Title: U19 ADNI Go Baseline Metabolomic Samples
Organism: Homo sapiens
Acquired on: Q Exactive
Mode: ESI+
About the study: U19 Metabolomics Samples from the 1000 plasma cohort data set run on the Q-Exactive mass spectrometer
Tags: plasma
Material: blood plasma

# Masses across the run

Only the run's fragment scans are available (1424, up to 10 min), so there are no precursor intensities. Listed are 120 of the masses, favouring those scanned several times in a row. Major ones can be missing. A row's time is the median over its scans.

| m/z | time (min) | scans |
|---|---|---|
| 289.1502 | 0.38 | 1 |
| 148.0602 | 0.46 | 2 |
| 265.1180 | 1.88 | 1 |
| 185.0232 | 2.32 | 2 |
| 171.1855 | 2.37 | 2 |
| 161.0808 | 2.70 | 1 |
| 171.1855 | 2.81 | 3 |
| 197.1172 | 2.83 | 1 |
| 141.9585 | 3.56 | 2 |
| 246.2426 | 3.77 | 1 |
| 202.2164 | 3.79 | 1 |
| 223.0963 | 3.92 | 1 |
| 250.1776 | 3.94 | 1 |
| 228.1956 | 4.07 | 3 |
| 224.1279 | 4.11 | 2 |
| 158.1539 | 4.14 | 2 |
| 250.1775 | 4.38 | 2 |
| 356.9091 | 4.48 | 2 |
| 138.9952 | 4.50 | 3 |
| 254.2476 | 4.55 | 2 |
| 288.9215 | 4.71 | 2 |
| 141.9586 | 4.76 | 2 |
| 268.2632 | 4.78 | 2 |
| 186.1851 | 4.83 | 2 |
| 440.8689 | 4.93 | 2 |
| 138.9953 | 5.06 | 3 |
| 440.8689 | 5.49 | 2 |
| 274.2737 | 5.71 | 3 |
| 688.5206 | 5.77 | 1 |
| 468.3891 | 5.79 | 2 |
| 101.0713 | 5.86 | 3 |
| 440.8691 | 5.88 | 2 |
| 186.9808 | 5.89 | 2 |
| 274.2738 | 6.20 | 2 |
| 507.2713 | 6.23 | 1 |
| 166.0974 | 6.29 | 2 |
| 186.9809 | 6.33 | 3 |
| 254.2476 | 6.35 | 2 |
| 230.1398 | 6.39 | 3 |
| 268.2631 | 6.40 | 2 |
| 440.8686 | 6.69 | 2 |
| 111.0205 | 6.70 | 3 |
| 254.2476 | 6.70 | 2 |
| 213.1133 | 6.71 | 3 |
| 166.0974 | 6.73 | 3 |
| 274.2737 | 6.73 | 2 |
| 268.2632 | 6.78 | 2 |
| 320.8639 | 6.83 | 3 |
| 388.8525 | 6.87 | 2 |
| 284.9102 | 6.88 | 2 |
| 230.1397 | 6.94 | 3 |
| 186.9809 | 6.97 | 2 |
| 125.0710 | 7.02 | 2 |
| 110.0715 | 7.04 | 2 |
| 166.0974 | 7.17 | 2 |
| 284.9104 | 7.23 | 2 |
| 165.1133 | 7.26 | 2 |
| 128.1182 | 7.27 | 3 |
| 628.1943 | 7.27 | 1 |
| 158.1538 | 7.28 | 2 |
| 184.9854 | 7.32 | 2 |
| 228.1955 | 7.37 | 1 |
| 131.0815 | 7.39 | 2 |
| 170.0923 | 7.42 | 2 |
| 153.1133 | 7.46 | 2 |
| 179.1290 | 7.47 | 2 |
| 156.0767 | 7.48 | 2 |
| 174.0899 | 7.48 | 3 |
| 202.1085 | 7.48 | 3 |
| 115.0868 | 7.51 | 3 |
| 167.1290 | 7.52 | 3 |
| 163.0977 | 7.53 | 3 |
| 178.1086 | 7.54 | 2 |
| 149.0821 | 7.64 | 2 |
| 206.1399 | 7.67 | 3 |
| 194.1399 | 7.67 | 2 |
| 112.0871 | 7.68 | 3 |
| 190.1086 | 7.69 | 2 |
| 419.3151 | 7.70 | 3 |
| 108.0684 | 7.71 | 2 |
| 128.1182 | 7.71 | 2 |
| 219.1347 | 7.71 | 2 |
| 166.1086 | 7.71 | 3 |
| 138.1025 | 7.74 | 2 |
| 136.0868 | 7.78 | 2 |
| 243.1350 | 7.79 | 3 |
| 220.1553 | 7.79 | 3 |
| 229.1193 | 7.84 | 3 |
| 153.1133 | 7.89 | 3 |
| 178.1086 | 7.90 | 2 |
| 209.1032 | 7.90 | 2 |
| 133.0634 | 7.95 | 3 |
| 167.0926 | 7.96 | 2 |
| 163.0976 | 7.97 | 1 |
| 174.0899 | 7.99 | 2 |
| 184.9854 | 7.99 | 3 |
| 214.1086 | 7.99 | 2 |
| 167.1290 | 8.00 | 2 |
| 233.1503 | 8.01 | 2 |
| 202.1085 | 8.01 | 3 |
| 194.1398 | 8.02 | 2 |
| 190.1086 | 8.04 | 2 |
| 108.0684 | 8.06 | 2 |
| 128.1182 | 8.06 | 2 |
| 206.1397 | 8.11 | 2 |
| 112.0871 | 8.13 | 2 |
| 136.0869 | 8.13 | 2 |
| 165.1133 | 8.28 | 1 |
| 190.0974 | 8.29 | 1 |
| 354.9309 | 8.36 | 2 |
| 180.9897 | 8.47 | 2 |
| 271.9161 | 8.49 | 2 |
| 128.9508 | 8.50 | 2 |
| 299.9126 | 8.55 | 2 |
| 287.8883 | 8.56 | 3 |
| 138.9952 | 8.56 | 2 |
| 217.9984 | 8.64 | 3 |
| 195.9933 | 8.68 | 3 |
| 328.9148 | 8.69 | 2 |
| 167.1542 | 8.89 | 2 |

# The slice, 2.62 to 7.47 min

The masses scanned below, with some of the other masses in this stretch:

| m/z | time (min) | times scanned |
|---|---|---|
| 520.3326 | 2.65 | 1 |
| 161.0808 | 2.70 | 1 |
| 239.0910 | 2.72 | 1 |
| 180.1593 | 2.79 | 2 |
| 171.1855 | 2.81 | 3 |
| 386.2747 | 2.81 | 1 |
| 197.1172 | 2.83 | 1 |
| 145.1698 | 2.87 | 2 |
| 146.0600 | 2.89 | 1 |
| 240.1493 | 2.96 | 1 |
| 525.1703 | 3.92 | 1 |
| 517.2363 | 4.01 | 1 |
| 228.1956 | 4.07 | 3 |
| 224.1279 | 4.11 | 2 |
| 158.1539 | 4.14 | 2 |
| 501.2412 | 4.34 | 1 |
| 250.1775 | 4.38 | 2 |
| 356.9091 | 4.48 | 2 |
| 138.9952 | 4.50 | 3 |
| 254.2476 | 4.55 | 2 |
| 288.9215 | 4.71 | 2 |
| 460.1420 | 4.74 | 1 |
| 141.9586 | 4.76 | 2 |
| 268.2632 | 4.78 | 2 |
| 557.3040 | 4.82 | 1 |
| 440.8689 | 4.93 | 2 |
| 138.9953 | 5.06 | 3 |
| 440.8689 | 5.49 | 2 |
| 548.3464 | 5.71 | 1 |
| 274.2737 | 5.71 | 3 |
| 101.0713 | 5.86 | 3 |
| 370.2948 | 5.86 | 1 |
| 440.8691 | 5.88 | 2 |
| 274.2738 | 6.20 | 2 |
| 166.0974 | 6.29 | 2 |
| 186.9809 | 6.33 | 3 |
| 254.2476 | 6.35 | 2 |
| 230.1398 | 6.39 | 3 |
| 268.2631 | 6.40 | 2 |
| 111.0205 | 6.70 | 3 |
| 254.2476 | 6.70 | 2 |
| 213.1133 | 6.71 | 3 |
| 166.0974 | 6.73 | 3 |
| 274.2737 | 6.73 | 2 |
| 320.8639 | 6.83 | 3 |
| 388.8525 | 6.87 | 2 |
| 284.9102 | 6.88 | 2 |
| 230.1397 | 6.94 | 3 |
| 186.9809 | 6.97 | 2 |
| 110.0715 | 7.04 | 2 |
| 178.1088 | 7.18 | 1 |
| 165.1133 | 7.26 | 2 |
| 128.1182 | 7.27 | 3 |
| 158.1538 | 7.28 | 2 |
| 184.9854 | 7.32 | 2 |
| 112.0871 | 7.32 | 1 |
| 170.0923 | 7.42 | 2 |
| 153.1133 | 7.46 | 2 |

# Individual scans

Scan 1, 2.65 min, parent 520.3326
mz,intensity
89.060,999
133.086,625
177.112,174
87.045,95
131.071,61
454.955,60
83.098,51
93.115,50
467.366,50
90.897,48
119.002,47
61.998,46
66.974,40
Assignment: Tentative: undecaethylene glycol (C22H46O12, [M+NH4]+), OCCOCCOCCOCCOCCOCCOCCOCCOCCOCCOCCO, or a close isomer. Belongs to Organooxygen compounds.
Annotated peaks:
- 87.045: C4H7O2+
- 89.060: C4H9O2+
- 131.071: C6H11O3+
- 133.086: C6H13O3+
- 177.112: C8H17O4+

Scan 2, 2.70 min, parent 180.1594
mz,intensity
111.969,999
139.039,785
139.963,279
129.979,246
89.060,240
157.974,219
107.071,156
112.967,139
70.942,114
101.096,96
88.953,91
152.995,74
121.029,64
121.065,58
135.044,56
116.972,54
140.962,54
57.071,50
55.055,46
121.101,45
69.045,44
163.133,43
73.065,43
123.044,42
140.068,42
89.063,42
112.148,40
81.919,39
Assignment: Tentative composition C8H22NO3+. Some main peaks are unassigned, so the spectrum may be mixed.

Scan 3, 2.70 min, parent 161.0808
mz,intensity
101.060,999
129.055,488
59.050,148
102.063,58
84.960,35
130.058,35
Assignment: Ion C7H13O4+, likely [M+H]+ of C7H12O4; structure open. Estimated probability 1.00.
Ranked candidates for C7H12O4 [M+H]+:
- Dimethyl glutarate, COC(=O)CCCC(=O)OC (0.37)
- Methyl hexanedioate, COC(=O)CCCCC(=O)O (0.04)
- dimethyl 2-methylbutanedioate, COC(=O)CC(C)C(=O)OC (0.03)
- something else (0.56)
Annotated peaks:
- 59.050: C3H7O+
- 101.060: C5H9O2+ (C2H4O2 lost)
- 129.055: C6H9O3+ (CH4O lost)

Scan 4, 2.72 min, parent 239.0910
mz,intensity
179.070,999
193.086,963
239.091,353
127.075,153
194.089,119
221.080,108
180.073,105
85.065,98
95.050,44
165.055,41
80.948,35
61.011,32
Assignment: Ion C12H15O5+, likely [M+H]+ of C12H14O5; structure open. Estimated probability 0.96.
Ranked candidates for C12H14O5 [M+H]+:
- 3-carboxy-4-methyl-5-propylene-2-furanpropanoic acid, CC=Cc1oc(CCC(=O)O)c(C(=O)O)c1C (0.20)
- 3,4-dimethyl-5-carboxyethyl-2-furanacrylic acid, Cc1c(C=CC(=O)O)oc(CCC(=O)O)c1C (0.14)
- CC1=CC(=O)C(CC(=O)O)(CC(=O)O)C(C)=C1 (0.04)
- CC1=CC=C(C)C(CC(=O)O)(CC(=O)O)C1=O (0.03)
- something else (0.59)
Annotated peaks:
- 85.065: C5H9O+
- 95.050: C6H7O+
- 127.075: C7H11O2+
- 165.055: C9H9O3+ (C3H6O2 lost)
- 179.070: C10H11O3+ (C2H4O2 lost)
- 193.086: C11H13O3+ (CH2O2 lost)
- 221.080: C12H13O4+ (H2O lost)
- 239.091: precursor

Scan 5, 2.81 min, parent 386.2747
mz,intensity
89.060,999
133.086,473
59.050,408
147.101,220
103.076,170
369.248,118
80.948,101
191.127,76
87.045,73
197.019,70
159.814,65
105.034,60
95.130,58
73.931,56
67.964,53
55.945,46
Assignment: Ion C17H40NO8+, likely [M+NH4]+ of C17H36O8; structure open. Estimated probability 0.97. Class: Organooxygen compounds.
Annotated peaks:
- 59.050: C3H7O+
- 87.045: C4H7O2+
- 89.060: C4H9O2+
- 103.076: C5H11O2+
- 105.034: C7H5O+
- 133.086: C6H13O3+
- 147.101: C7H15O3+
- 191.127: C9H19O4+
- 369.248: C17H37O8+ (NH3 lost)

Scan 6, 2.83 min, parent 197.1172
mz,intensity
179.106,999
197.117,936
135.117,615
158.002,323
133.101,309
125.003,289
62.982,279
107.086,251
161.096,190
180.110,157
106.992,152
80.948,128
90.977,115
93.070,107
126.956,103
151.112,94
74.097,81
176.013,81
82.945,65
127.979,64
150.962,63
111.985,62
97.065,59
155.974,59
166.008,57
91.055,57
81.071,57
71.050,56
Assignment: Ion C11H17O3+, likely [M+H]+ of C11H16O3; structure open. Estimated probability 0.91.
Ranked candidates for C11H16O3 [M+H]+:
- Loliolide, CC1(C)CC(O)CC2(C)OC(=O)C=C12 (0.35)
- CC1(C)CCC(O)C2(C)OC(=O)C=C12 (in silico) (0.04)
- something else (0.61)
Annotated peaks:
- 71.050: C4H7O+
- 81.071: C6H9+
- 91.055: C7H7+
- 93.070: C7H9+
- 97.065: C6H9O+
- 107.086: C8H11+ (C3H6O3 lost)
- 133.101: C10H13+ (CH2O2 + H2O lost)
- 135.117: C10H15+ (CH2O3 lost)
- 151.112: C10H15O+ (CH2O2 lost)
- 161.096: C11H13O+ (2 H2O lost)
- 179.106: C11H15O2+ (H2O lost)
- 197.117: precursor

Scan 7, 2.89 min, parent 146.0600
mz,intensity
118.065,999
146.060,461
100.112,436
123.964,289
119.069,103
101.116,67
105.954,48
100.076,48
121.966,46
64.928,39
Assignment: Composition C9H8NO+; not identified further. Estimated probability 1.00. Class: Indoles and derivatives.
Annotated peaks:
- 118.065: C8H8N+ (CO lost)
- 146.060: precursor

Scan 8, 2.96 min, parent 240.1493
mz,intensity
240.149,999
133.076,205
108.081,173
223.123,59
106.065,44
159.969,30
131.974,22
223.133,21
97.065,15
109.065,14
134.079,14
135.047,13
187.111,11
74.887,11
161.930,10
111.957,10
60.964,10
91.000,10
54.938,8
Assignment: [M+H]+ of C15H17N3: Ditolylguanidine, Cc1ccccc1N=C(N)Nc1ccccc1C. Estimated probability 0.93. Class: Benzene and substituted derivatives.
Ranked candidates for C15H17N3 [M+H]+:
- Ditolylguanidine, Cc1ccccc1N=C(N)Nc1ccccc1C (0.93)
- something else (0.07)
Annotated peaks:
- 106.065: C7H8N+ from *Nc1ccccc1C
- 108.081: C7H10N+ from *Nc1ccccc1C
- 133.076: C8H9N2+ from *C(N)=Nc1ccccc1C
- 223.123: C15H15N2+ (NH3 lost)
- 240.149: precursor

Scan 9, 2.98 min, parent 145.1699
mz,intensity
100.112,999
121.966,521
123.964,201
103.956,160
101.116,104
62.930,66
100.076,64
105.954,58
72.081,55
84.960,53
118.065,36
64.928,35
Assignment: Ion C8H21N2+, likely [M+H]+ of C8H20N2; structure open. Estimated probability 0.91. Class: Organonitrogen compounds.
Ranked candidates for C8H20N2 [M+H]+:
- N,N'-diethylbutane-1,4-diamine, CCNCCCCNCC (0.27)
- something else (0.73)
Annotated peaks:
- 72.081: C4H10N+ (C4H11N lost)
- 100.112: C6H14N+ (C2H7N lost)

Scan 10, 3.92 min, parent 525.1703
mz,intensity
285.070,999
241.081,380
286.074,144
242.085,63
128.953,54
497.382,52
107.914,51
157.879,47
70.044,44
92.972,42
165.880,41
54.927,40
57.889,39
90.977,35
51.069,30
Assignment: Candidate ion formulas, none certain: C23H28F2N4O6P+ 0.98. Top candidate: [M+H]+ of C23H27F2N4O6P.

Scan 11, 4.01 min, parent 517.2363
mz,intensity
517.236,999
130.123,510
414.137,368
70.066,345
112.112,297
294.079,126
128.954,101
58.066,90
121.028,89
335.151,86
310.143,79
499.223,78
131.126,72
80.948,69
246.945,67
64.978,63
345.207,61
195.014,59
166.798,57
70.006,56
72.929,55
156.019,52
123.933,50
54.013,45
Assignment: Ion C27H37N2O6S+, likely [M+H]+ of C27H36N2O6S; structure open. Estimated probability 0.77.
Ranked candidates for C27H36N2O6S [M+H]+:
- CCCCc1oc2ccc(NS(C)(=O)=O)cc2c1C(=O)c1ccc(OCCCNCC(O)CC)cc1 (in silico) (0.17)
- something else (0.83)
Annotated peaks:
- 58.066: C3H8N+
- 70.066: C4H8N+
- 112.112: C7H14N+
- 121.028: C7H5O2+
- 130.123: C7H16NO+
- 294.079: C14H16NO4S+
- 335.151: C21H21NO3+•
- 345.207: C21H29O4+
- 414.137: C22H24NO5S+
- 517.236: precursor

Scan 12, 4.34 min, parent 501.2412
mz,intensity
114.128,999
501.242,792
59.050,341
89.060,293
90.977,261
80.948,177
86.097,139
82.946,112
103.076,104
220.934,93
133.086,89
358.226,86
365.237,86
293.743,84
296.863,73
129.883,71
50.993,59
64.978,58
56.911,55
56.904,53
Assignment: Tentatively CCCCNCCCOc1ccc(C(=O)c2c(CCCC)oc3ccc(NS(C)(=O)=O)cc23)cc1 (C27H36N2O5S, [M+H]+). Estimated probability 0.66.
Ranked candidates for C27H36N2O5S [M+H]+:
- CCCCNCCCOc1ccc(C(=O)c2c(CCCC)oc3ccc(NS(C)(=O)=O)cc23)cc1 (0.66)
- something else (0.34)
Annotated peaks:
- 59.050: C3H7O+
- 86.097: C5H12N+
- 103.076: C5H11O2+
- 114.128: C7H16N+
- 501.242: precursor

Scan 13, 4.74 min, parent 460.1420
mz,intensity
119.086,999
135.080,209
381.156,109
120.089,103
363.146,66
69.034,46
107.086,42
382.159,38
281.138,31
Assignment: Fragments with one fitting formula: 135.080 C9H11O+, 119.086 C9H11+.

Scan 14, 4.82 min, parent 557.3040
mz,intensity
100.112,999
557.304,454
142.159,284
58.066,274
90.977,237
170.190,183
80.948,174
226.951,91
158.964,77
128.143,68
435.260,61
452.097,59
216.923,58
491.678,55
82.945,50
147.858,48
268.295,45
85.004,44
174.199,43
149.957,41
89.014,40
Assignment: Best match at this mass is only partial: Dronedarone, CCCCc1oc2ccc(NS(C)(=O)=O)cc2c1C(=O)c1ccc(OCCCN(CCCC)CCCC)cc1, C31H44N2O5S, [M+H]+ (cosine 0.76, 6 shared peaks). Fragments with one fitting formula: 142.159 C9H20N+, 128.143 C8H18N+, 100.112 C6H14N+.

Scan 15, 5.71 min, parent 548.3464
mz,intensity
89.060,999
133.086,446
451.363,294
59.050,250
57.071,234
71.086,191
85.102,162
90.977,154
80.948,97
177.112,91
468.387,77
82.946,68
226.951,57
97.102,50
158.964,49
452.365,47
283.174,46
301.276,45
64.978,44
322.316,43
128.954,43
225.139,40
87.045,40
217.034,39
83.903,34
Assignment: [M+NH4]+ of C24H50O10S; a weak lead is CCCCCCCCCCCCOCCOCCOCCOCCOCCOCCOS(=O)(=O)O or something close to it. Estimated probability 0.60. Class: Organic sulfuric acids and derivatives.
Annotated peaks:
- 57.071: C4H9+
- 59.050: C3H7O+
- 71.086: C5H11+
- 85.102: C6H13+
- 89.060: C4H9O2+
- 97.102: C7H13+
- 133.086: C6H13O3+
- 177.112: C8H17O4+
- 451.363: C24H51O7+ (H3NO3S lost)

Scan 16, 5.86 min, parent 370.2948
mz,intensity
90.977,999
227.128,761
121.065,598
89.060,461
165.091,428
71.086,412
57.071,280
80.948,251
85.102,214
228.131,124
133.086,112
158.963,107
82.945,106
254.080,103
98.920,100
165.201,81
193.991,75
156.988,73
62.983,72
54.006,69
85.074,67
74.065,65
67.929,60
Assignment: Ion C21H40NO4+, likely [M+NH4]+ of C21H36O4; structure open. Estimated probability 0.97. Class: Phenol ethers.
Annotated peaks:
- 57.071: C4H9+
- 71.086: C5H11+
- 85.102: C6H13+
- 121.065: C8H9O+
- 165.091: C10H13O2+
- 227.128: C12H19O4+

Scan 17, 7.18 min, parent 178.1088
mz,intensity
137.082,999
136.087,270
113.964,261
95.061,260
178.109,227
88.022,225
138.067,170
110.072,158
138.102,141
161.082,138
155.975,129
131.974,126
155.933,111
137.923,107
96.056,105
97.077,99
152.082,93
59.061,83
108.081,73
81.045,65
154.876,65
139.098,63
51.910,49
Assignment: Composition C8H12N5+; not identified further. Estimated probability 1.00.
Annotated peaks:
- 59.061: C2H7N2+
- 81.045: C4H5N2+ (C4H7N3 lost)
- 95.061: C5H7N2+ (C3H5N3 lost)
- 96.056: C4H6N3+ (C4H6N2 lost)
- 97.077: C5H9N2+ (C3H3N3 lost)
- 110.072: C5H8N3+ (C3H4N2 lost)
- 136.087: C7H10N3+ (CH2N2 lost)
- 137.082: C6H9N4+ (C2H3N lost)
- 138.102: C7H12N3+ (CN2 lost)
- 139.098: C6H11N4+ (C2HN lost)
- 161.082: C8H9N4+ (NH3 lost)
- 178.109: precursor

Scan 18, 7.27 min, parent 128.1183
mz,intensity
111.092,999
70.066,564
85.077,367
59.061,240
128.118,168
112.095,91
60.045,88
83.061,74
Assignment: Composition C6H14N3+; not identified further. Estimated probability 1.00.
Ranked candidates for C6H13N3 [M+H]+:
- 2-(2-methyl-4,5-dihydroimidazol-1-yl)ethanamine, CC1=NCCN1CCN (0.10)
- something else (0.90)
Annotated peaks:
- 59.061: C2H7N2+ (C4H7N lost)
- 70.066: C4H8N+ (C2H6N2 lost)
- 83.061: C4H7N2+ (C2H7N lost)
- 85.077: C4H9N2+ (C2H5N lost)
- 111.092: C6H11N2+ (NH3 lost)
- 128.118: precursor

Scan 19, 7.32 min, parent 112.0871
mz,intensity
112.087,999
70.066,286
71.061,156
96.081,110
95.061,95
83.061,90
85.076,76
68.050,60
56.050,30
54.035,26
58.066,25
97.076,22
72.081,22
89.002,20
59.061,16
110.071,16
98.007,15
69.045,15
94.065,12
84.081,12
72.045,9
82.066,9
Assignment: Composition C5H10N3+; not identified further. Estimated probability 1.00.
Annotated peaks:
- 54.035: C3H4N+ (C2H6N2 lost)
- 56.050: C3H6N+ (C2H4N2 lost)
- 58.066: C3H8N+ (C2H2N2 lost)
- 59.061: C2H7N2+ (C3H3N lost)
- 68.050: C4H6N+ (CH4N2 lost)
- 69.045: C3H5N2+ (C2H5N lost)
- 70.066: C4H8N+ (CH2N2 lost)
- 71.061: C3H7N2+ (C2H3N lost)
- 72.081: C4H10N+ (CN2 lost)
- 83.061: C4H7N2+ (CH3N lost)
- 85.076: C4H9N2+ (HCN lost)
- 95.061: C5H7N2+ (NH3 lost)
- 112.087: precursor

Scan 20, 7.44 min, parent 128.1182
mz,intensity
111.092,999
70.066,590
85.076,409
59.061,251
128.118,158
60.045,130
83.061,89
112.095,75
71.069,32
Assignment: Composition C6H14N3+; not identified further. Estimated probability 1.00.
Ranked candidates for C6H13N3 [M+H]+:
- 2-(2-methyl-4,5-dihydroimidazol-1-yl)ethanamine, CC1=NCCN1CCN (0.10)
- something else (0.90)
Annotated peaks:
- 59.061: C2H7N2+ (C4H7N lost)
- 70.066: C4H8N+ (C2H6N2 lost)
- 83.061: C4H7N2+ (C2H7N lost)
- 85.076: C4H9N2+ (C2H5N lost)
- 111.092: C6H11N2+ (NH3 lost)
- 128.118: precursor

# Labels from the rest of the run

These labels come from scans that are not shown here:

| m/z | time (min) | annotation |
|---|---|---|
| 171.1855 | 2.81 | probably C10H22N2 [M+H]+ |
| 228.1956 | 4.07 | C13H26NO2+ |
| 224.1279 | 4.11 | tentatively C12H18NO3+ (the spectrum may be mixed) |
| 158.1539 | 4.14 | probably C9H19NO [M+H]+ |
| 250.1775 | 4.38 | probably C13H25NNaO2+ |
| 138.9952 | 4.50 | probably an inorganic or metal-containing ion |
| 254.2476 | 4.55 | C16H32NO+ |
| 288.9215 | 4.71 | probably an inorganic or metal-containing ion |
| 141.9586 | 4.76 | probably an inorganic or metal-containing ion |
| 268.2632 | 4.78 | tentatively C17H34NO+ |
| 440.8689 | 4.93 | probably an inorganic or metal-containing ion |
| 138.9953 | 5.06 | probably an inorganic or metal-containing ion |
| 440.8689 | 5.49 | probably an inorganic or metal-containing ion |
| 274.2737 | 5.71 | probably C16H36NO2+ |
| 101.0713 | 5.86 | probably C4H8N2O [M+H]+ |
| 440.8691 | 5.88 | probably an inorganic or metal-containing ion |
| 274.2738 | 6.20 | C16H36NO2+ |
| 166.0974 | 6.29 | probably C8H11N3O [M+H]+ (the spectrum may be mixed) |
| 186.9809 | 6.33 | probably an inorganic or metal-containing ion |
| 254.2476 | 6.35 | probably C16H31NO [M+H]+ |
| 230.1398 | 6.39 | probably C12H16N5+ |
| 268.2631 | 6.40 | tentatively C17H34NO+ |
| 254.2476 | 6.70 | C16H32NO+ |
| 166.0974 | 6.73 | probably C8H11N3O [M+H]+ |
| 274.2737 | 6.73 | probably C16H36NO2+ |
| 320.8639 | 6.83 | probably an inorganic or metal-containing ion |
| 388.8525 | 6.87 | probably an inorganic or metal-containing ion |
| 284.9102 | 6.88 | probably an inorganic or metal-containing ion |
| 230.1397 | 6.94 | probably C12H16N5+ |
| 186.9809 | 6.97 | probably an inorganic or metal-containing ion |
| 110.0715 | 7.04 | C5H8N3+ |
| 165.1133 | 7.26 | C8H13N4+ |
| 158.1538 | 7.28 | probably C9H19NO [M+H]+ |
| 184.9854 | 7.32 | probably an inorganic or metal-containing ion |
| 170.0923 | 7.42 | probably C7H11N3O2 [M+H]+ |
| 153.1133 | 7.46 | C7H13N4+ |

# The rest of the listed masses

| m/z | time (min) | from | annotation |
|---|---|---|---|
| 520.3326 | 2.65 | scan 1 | tentatively undecaethylene glycol or an isomer, C22H46O12 [M+NH4]+, usually a lab contaminant |
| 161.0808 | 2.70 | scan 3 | probably C7H12O4 [M+H]+ |
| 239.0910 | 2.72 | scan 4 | probably C12H14O5 [M+H]+ |
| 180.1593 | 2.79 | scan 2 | tentatively C8H22NO3+ (the spectrum may be mixed) |
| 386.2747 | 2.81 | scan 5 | probably C17H36O8 [M+NH4]+ |
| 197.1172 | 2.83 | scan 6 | probably C11H16O3 [M+H]+ |
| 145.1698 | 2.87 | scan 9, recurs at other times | probably C8H20N2 [M+H]+ (perhaps background, or a peak's tail) |
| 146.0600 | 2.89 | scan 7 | C9H8NO+ |
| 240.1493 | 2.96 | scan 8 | Ditolylguanidine, C15H17N3 [M+H]+, usually a lab contaminant |
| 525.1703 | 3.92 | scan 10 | unlabelled |
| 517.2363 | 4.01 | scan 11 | probably C27H36N2O6S [M+H]+ |
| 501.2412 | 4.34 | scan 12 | tentatively CCCCNCCCOc1ccc(C(=O)c2c(CCCC)oc3ccc(NS(C)(=O)=O)cc23)cc1, C27H36N2O5S [M+H]+ |
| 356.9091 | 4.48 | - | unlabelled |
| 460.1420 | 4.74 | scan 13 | unlabelled |
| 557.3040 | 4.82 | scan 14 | unlabelled |
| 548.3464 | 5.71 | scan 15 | tentatively CCCCCCCCCCCCOCCOCCOCCOCCOCCOCCOS(=O)(=O)O or an isomer, C24H50O10S [M+NH4]+, usually a lab contaminant |
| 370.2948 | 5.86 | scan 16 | probably C21H36O4 [M+NH4]+ |
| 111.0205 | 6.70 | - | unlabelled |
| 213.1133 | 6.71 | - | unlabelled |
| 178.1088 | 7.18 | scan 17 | C8H12N5+ |
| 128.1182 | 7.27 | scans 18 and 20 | C6H14N3+ |
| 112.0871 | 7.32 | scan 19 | C5H10N3+ |